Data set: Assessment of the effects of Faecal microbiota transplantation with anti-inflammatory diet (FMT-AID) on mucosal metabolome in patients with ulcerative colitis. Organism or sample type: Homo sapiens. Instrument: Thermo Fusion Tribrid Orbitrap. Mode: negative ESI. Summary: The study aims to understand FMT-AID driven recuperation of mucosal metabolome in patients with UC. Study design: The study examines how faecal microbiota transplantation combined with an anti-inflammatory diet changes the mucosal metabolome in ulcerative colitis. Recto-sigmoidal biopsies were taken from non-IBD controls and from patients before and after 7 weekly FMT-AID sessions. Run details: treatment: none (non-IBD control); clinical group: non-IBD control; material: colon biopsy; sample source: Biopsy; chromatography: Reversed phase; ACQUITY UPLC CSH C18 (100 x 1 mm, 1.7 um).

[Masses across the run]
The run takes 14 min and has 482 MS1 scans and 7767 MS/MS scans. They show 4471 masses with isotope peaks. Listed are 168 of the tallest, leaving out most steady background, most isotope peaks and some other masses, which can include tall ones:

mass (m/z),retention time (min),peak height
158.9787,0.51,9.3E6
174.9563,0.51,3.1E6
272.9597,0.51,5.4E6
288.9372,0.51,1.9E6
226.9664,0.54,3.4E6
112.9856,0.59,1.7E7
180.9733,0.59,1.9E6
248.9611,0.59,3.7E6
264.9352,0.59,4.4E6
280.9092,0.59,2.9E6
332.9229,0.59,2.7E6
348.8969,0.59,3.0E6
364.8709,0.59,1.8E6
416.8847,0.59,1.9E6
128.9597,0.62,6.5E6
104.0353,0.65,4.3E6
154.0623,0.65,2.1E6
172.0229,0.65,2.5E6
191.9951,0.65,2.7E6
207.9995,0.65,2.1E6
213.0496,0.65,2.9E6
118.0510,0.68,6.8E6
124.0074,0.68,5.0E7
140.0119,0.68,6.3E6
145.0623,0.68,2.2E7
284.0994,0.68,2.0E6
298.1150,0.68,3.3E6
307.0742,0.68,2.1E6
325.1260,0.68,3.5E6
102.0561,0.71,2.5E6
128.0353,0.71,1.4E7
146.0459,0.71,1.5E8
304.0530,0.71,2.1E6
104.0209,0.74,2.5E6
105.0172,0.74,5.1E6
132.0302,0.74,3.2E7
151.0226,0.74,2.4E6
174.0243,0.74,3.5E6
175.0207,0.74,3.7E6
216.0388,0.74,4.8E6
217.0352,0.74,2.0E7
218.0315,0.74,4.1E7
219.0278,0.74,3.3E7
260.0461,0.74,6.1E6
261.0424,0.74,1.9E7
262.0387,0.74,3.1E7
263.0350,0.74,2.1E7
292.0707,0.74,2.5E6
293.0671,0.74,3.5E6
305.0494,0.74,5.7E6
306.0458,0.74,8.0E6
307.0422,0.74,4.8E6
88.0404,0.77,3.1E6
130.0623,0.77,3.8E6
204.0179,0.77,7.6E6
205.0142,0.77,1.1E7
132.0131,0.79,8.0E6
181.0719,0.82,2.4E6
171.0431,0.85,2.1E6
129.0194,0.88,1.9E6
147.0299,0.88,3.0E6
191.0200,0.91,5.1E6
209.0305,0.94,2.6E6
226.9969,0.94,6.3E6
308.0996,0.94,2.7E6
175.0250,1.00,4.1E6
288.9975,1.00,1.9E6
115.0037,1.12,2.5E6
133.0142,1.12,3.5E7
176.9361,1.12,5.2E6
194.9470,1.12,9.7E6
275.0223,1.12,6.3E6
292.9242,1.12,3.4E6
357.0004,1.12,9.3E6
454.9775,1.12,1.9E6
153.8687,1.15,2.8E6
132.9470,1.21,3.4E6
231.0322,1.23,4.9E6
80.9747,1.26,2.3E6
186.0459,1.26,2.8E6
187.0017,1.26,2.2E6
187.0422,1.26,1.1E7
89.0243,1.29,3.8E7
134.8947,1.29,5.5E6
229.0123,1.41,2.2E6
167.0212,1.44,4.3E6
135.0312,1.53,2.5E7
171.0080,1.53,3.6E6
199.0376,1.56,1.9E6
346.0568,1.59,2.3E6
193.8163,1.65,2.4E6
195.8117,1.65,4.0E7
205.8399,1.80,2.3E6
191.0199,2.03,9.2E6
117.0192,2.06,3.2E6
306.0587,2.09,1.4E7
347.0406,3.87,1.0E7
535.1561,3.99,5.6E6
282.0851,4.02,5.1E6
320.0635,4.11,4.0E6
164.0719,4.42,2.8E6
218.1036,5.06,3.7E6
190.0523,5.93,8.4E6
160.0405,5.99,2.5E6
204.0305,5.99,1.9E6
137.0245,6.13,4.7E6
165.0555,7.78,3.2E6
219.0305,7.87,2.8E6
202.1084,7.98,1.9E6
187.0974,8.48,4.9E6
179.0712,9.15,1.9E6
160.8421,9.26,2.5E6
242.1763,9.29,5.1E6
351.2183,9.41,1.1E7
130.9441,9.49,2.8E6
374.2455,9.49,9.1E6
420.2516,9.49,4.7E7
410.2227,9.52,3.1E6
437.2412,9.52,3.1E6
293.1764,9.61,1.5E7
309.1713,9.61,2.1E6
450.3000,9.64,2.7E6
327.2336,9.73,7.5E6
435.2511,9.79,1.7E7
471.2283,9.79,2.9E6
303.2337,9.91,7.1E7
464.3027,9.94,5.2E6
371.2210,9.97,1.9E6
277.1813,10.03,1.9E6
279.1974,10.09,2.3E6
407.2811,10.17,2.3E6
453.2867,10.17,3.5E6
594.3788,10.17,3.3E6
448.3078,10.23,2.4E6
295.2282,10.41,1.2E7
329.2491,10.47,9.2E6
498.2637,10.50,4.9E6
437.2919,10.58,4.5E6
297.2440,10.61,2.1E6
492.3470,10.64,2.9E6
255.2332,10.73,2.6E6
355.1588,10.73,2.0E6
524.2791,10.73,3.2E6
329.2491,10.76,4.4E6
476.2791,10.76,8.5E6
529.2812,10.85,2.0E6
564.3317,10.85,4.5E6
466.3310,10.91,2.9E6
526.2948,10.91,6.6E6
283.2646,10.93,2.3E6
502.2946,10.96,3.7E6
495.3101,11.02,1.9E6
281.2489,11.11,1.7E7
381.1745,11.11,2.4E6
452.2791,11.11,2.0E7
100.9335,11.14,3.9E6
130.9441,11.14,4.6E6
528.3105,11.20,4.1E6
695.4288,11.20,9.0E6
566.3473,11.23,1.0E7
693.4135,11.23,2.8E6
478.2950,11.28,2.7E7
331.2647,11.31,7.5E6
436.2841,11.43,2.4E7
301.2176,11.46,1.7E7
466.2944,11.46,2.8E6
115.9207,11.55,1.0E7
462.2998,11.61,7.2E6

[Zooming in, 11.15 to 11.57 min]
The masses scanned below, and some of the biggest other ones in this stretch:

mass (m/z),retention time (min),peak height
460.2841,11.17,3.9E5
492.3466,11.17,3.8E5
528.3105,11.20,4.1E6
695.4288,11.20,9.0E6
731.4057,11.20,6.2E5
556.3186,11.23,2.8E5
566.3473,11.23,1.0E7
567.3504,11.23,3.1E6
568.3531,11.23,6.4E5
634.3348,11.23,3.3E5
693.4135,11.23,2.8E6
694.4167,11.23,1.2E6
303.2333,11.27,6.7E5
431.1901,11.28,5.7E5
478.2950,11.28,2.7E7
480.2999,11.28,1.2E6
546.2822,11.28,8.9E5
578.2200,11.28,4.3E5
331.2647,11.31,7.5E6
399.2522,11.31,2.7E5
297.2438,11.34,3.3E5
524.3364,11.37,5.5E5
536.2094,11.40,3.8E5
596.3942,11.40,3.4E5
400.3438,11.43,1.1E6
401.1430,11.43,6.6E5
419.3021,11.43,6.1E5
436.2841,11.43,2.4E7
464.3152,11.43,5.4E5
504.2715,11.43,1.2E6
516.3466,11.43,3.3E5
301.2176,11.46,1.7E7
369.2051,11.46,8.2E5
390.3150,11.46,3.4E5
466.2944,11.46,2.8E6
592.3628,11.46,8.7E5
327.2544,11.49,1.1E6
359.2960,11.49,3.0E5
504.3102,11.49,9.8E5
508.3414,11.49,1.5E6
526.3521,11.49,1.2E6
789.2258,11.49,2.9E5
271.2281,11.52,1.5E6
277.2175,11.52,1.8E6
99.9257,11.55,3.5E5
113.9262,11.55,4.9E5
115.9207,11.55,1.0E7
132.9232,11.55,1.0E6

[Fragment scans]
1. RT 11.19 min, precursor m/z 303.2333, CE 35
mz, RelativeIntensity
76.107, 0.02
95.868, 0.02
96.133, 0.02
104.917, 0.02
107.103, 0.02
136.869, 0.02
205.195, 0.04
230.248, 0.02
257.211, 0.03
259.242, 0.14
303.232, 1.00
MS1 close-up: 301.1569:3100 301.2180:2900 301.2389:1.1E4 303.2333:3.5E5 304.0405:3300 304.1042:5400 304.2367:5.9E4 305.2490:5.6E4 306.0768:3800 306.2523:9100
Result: The ion is C20H31O2-.
Peaks:
- 205.195: C15H25- (C5H6O2 lost)
- 259.242: C19H31- (CO2 lost)
- 303.232: C20H31O2- (precursor)

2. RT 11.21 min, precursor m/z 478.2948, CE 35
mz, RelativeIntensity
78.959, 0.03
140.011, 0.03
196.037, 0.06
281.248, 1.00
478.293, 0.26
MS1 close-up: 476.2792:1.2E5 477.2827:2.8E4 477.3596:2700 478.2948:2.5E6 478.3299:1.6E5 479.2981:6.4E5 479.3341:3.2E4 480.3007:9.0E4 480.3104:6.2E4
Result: lysophosphatidylethanolamine; LPE 18:1; C23H46NO7P; [M-H]-.
Peaks:
- 196.037: C5H11NO5P-
- 281.248: C18H33O2-
- 478.293: C23H45NO7P- (precursor)

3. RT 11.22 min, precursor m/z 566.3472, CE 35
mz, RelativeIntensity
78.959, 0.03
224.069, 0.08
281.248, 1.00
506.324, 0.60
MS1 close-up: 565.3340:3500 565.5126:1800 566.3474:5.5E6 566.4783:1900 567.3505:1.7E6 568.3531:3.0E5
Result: lysophosphatidylcholine; LPC 18:1; C26H52NO7P; [M+HCOO]-.
Peaks:
- 224.069: C7H15NO5P-
- 281.248: C18H33O2-
- 506.324: C25H49NO7P- (C2H4O2 lost)

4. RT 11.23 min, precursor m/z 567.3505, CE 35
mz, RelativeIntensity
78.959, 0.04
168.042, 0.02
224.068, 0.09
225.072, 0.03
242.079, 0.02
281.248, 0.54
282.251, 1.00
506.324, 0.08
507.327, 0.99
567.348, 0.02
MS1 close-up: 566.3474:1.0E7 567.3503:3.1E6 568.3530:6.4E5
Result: The ion is C27H53NO9P-. The selected precursor is its M+1 isotope peak.

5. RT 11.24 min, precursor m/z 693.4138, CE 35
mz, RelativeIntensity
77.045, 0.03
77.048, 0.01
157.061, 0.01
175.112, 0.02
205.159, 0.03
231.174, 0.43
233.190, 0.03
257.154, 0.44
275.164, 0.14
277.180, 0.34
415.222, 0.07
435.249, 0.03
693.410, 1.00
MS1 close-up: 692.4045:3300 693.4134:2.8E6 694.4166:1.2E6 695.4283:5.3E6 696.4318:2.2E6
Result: C40H57N2O8-; most likely C40H58N2O8 as [M-H]-. No structure assigned. Likely class: Carboxylic acids and derivatives.
Peaks:
- 205.159: C14H21O-
- 231.174: C16H23O-
- 233.190: C16H25O-
- 257.154: C17H21O2-
- 275.164: C17H23O3-
- 277.180: C17H25O3-
- 415.222: C23H31N2O5-
- 435.249: C23H35N2O6-
- 693.410: C40H57N2O8- (precursor)
Ranked candidates for C40H58N2O8 [M-H]-:
- CC(C)(C)c1cc(C=CC(=O)OCCNC(=O)C(=O)NCCOC(=O)CCc2cc(C(C)(C)C)c(O)c(C(C)(C)C)c2)cc(C(C)(C)C)c1O (in silico), p=22%
- not listed, p=78%

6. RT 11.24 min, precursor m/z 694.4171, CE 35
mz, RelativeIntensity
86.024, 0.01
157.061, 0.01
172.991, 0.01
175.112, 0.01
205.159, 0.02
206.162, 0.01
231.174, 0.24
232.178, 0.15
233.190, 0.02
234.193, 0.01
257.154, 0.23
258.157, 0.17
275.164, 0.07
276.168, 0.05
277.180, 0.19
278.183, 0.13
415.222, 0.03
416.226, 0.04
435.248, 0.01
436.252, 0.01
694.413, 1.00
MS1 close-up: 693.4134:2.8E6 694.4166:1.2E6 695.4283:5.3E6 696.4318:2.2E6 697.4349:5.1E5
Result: C40H57N2O8-; most likely C40H58N2O8 as [M-H]-. No structure assigned. Likely class: Carboxylic acids and derivatives. The selected precursor is its M+1 isotope peak.

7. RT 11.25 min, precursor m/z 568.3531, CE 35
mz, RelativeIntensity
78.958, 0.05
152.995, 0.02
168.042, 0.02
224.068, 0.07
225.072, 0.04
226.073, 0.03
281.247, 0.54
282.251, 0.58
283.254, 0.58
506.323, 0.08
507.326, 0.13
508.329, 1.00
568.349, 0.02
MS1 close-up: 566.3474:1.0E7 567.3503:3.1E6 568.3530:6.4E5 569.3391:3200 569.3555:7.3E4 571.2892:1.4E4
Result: Tentative composition C27H53NO9P-. The selected precursor is its M+2 isotope peak.

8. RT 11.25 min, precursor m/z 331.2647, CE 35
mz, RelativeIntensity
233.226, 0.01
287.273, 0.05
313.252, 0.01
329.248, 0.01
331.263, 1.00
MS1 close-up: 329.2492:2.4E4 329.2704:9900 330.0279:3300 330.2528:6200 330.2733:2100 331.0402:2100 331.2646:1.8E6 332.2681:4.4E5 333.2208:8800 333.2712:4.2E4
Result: Tentatively the lipid FA 22:4 (C22H36O2, [M-H]-).
Peaks:
- 233.226: C17H29- (C5H6O2 lost)
- 287.273: C21H35- (CO2 lost)
- 313.252: C22H33O- (H2O lost)
- 331.263: C22H35O2- (precursor)

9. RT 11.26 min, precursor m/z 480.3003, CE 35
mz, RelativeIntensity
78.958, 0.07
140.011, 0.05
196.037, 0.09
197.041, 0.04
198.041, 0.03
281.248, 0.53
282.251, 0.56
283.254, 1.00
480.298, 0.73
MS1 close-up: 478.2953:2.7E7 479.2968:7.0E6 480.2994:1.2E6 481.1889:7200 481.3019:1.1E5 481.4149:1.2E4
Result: Tentatively the lipid LPE 18:1 (C23H46NO7P, [M-H]-). The selected precursor is its M+2 isotope peak.

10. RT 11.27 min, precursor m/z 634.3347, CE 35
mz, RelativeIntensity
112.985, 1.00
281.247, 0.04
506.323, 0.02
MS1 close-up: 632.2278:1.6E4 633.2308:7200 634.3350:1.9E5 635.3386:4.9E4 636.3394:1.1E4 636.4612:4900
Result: Comes out with scan 3, and the two masses fit one molecule, C26H52NO7P, as [M+HCOO]- there and [M+HCOO+HCOONa]- here. So this ion is probably C28H54NNaO11P-.
Peaks:
- 112.985: C2H2NaO4-
- 281.247: C18H33O2-

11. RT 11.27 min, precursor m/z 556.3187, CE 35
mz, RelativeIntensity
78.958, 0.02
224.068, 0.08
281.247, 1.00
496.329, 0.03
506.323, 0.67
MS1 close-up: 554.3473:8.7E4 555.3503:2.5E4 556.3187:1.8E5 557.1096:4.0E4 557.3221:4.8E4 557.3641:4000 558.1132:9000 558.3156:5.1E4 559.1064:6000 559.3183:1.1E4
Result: Elutes with scan 3, and the two masses fit one molecule, C26H52NO7P, as [M+HCOO]- there and [M+Cl]- here. Tentatively the lipid LPC 18:1 (C26H52NO7P, [M+Cl]-).
Peaks:
- 281.247: C18H33O2-

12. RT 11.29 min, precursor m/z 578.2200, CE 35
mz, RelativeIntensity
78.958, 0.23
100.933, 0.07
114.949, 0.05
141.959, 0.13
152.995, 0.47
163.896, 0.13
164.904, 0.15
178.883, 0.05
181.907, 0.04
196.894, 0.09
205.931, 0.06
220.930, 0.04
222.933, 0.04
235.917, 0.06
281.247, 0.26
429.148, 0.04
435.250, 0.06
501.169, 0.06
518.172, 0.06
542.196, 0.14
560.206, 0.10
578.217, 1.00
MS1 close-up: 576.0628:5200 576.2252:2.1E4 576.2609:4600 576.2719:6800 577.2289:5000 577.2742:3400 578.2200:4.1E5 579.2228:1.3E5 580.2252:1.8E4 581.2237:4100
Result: Neutral losses: H2O to 560.206, 2 H2O to 542.196.

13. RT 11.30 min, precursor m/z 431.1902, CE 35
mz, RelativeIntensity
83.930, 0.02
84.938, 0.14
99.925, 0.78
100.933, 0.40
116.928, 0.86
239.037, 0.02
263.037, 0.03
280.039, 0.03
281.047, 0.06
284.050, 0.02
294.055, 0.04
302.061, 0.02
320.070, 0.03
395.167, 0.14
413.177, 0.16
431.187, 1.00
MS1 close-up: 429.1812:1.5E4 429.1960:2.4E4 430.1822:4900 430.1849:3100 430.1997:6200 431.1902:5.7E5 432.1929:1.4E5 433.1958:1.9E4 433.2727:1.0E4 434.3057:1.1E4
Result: Neutral losses: H2O to 413.177, 2 H2O to 395.167.

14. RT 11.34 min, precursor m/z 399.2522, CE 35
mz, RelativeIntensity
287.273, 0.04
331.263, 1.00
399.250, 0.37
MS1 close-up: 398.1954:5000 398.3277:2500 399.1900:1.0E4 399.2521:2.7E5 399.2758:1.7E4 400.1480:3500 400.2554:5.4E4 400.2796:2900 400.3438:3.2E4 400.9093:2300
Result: Comes out with scan 8, and the two masses fit one molecule, C22H36O2, as [M-H]- there and [M-H+HCOONa]- here. Tentatively the lipid FA 22:4 (C22H36O2, [M-H+HCOONa]-). Another ion of the same compound would help confirm this.
Peaks:
- 331.263: C22H35O2- (CHNaO2 lost)
- 399.250: C23H36NaO4- (precursor)

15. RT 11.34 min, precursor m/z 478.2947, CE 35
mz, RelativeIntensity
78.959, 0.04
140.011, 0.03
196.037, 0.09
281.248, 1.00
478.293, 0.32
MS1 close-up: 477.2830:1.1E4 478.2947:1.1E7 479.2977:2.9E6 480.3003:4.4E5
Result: Lipid: LPE 18:1 (C23H46NO7P, [M-H]-).
Peaks:
- 196.037: C5H11NO5P-
- 281.248: C18H33O2-
- 478.293: C23H45NO7P- (precursor)

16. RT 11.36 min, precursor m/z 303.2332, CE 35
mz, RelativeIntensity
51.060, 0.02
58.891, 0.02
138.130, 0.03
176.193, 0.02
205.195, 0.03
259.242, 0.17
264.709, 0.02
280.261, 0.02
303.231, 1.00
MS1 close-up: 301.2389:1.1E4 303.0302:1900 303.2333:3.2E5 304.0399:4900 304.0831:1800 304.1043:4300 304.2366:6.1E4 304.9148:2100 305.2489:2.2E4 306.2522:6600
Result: The ion is C20H31O2-.
Peaks:
- 205.195: C15H25- (C5H6O2 lost)
- 259.242: C19H31- (CO2 lost)
- 303.231: C20H31O2- (precursor)

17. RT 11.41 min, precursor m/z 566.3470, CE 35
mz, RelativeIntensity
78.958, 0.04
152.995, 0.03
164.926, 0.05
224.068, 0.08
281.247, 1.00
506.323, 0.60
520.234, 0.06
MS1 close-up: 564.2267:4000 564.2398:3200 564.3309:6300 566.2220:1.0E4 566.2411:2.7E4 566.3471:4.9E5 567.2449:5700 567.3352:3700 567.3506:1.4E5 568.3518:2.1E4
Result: lysophosphatidylcholine; LPC 18:1; C26H52NO7P; [M+HCOO]-.
Peaks:
- 78.958: O3P-
- 224.068: C7H15NO5P-
- 281.247: C18H33O2-
- 506.323: C25H49NO7P- (C2H4O2 lost)

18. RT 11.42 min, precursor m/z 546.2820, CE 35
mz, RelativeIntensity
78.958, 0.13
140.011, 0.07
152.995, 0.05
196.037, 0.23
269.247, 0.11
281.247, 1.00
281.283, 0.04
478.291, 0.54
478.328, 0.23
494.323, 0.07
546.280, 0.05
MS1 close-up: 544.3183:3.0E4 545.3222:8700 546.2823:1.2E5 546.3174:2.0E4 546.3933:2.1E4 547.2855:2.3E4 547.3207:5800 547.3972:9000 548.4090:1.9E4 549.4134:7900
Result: This mass peaks at the same time as that of scan 2, and the two masses fit one molecule, C23H46NO7P, as [M-H]- there and [M-H+HCOONa]- here. So this ion is probably C24H46NNaO9P-.
Peaks:
- 78.958: O3P-
- 269.247: C17H33O2-
- 281.247: C18H33O2-
- 281.283: C19H37O-
- 478.291: C23H45NO7P- (CHNaO2 lost)
- 546.280: C24H46NNaO9P- (precursor)

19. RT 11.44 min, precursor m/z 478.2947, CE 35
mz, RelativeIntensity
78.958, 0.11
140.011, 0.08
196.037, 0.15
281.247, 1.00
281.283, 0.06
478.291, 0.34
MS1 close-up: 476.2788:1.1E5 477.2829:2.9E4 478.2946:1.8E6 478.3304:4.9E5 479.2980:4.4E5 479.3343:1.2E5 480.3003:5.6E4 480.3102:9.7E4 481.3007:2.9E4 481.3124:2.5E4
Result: Lipid: LPE 18:1 (C23H46NO7P, [M-H]-).
Peaks:
- 78.958: O3P-
- 140.011: C2H7NO4P-
- 196.037: C5H11NO5P-
- 281.247: C18H33O2-
- 281.283: C19H37O-
- 478.291: C23H45NO7P- (precursor)

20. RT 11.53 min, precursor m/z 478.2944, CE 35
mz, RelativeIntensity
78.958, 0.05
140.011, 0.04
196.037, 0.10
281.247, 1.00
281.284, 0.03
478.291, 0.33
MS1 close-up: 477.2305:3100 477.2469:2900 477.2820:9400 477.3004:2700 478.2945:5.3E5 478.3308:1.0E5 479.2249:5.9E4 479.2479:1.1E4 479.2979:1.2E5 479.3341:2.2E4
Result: [M-H]- of LPE 18:1, C23H46NO7P (rule-based lipid annotation).
Peaks:
- 78.958: O3P-
- 196.037: C5H11NO5P-
- 281.247: C18H33O2-
- 478.291: C23H45NO7P- (precursor)

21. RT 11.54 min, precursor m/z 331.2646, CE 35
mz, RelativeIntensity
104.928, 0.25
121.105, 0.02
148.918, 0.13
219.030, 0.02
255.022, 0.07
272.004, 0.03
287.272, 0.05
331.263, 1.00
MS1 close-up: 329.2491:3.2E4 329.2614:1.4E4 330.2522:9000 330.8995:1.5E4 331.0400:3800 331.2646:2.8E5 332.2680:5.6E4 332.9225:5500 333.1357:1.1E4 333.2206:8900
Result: The ion is C22H35O2-.

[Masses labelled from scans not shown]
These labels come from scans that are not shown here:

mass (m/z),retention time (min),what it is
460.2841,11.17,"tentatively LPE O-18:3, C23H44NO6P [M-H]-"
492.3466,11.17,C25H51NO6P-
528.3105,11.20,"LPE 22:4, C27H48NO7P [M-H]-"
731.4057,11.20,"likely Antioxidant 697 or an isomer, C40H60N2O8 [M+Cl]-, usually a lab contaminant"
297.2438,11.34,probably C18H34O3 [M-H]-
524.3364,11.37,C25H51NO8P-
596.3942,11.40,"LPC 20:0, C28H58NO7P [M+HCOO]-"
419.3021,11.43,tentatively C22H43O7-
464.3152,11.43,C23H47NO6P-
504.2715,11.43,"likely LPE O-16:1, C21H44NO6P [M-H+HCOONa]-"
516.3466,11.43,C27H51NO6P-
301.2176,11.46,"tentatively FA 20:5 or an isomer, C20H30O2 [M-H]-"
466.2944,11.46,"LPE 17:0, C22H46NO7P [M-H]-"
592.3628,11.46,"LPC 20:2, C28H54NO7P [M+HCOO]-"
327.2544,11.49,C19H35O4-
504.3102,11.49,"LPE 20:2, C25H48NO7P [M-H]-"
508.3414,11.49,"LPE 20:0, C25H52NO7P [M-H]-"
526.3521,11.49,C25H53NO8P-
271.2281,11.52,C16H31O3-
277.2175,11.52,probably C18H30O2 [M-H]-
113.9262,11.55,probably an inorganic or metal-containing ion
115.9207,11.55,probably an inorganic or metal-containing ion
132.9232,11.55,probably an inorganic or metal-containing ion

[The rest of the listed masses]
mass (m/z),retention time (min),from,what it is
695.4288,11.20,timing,"probably [M-H]- of the molecule that gives 731.4057 (likely Antioxidant 697 or an isomer), usually a lab contaminant"
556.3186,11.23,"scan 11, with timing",probably [M+Cl]- of the molecule that gives 566.3473 (LPC 18:1)
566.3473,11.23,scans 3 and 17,"LPC 18:1, C26H52NO7P [M+HCOO]-"
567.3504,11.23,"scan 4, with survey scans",probably an isotope peak of 566.3473
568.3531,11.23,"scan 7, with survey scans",probably an isotope peak of 566.3473
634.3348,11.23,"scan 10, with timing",probably [M+HCOO+HCOONa]- of the molecule that gives 566.3473 (LPC 18:1)
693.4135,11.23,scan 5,probably C40H58N2O8 [M-H]-
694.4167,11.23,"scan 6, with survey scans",probably an isotope peak of 693.4135
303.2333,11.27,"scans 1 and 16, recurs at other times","C20H31O2- (perhaps background, or a peak's tail)"
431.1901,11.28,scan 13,unassigned
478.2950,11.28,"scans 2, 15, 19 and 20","LPE 18:1, C23H46NO7P [M-H]-"
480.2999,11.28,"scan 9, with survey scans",probably an isotope peak of 478.2950
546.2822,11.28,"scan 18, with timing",probably [M-H+HCOONa]- of the molecule that gives 478.2950 (LPE 18:1)
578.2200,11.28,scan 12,unassigned
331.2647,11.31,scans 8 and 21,"tentatively FA 22:4, C22H36O2 [M-H]-"
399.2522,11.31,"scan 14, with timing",probably [M-H+HCOONa]- of the molecule that gives 331.2647 (tentatively FA 22:4)
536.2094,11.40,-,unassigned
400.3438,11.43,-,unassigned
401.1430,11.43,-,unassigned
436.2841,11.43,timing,probably [M-H]- of the molecule that gives 504.2715 (likely LPE O-16:1)
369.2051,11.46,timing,probably [M-H+HCOONa]- of the molecule that gives 301.2176 (tentatively FA 20:5 or an isomer)
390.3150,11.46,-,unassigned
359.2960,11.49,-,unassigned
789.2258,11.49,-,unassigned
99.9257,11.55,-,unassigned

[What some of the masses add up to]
- At 11.20 min, 2 masses probably come from one molecule, likely Antioxidant 697 or an isomer (C40H60N2O8), usually a lab contaminant: 731.4057 [M+Cl]- and 695.4288 [M-H]-.
- At 11.23 min, 3 masses probably come from one molecule, LPC 18:1 (C26H52NO7P): 566.3473 [M+HCOO]-, 556.3186 [M+Cl]- and 634.3348 [M+HCOO+HCOONa]-.
- At 11.28 min, 2 masses probably come from one molecule, LPE 18:1 (C23H46NO7P): 478.2950 [M-H]- and 546.2822 [M-H+HCOONa]-.
- At 11.31 min, 2 masses probably come from one molecule, tentatively FA 22:4 (C22H36O2): 331.2647 [M-H]- and 399.2522 [M-H+HCOONa]-.
- At 11.43 min, 2 masses probably come from one molecule, likely LPE O-16:1 (C21H44NO6P): 504.2715 [M-H+HCOONa]- and 436.2841 [M-H]-.
- At 11.46 min, 2 masses probably come from one molecule, tentatively FA 20:5 or an isomer (C20H30O2): 301.2176 [M-H]- and 369.2051 [M-H+HCOONa]-.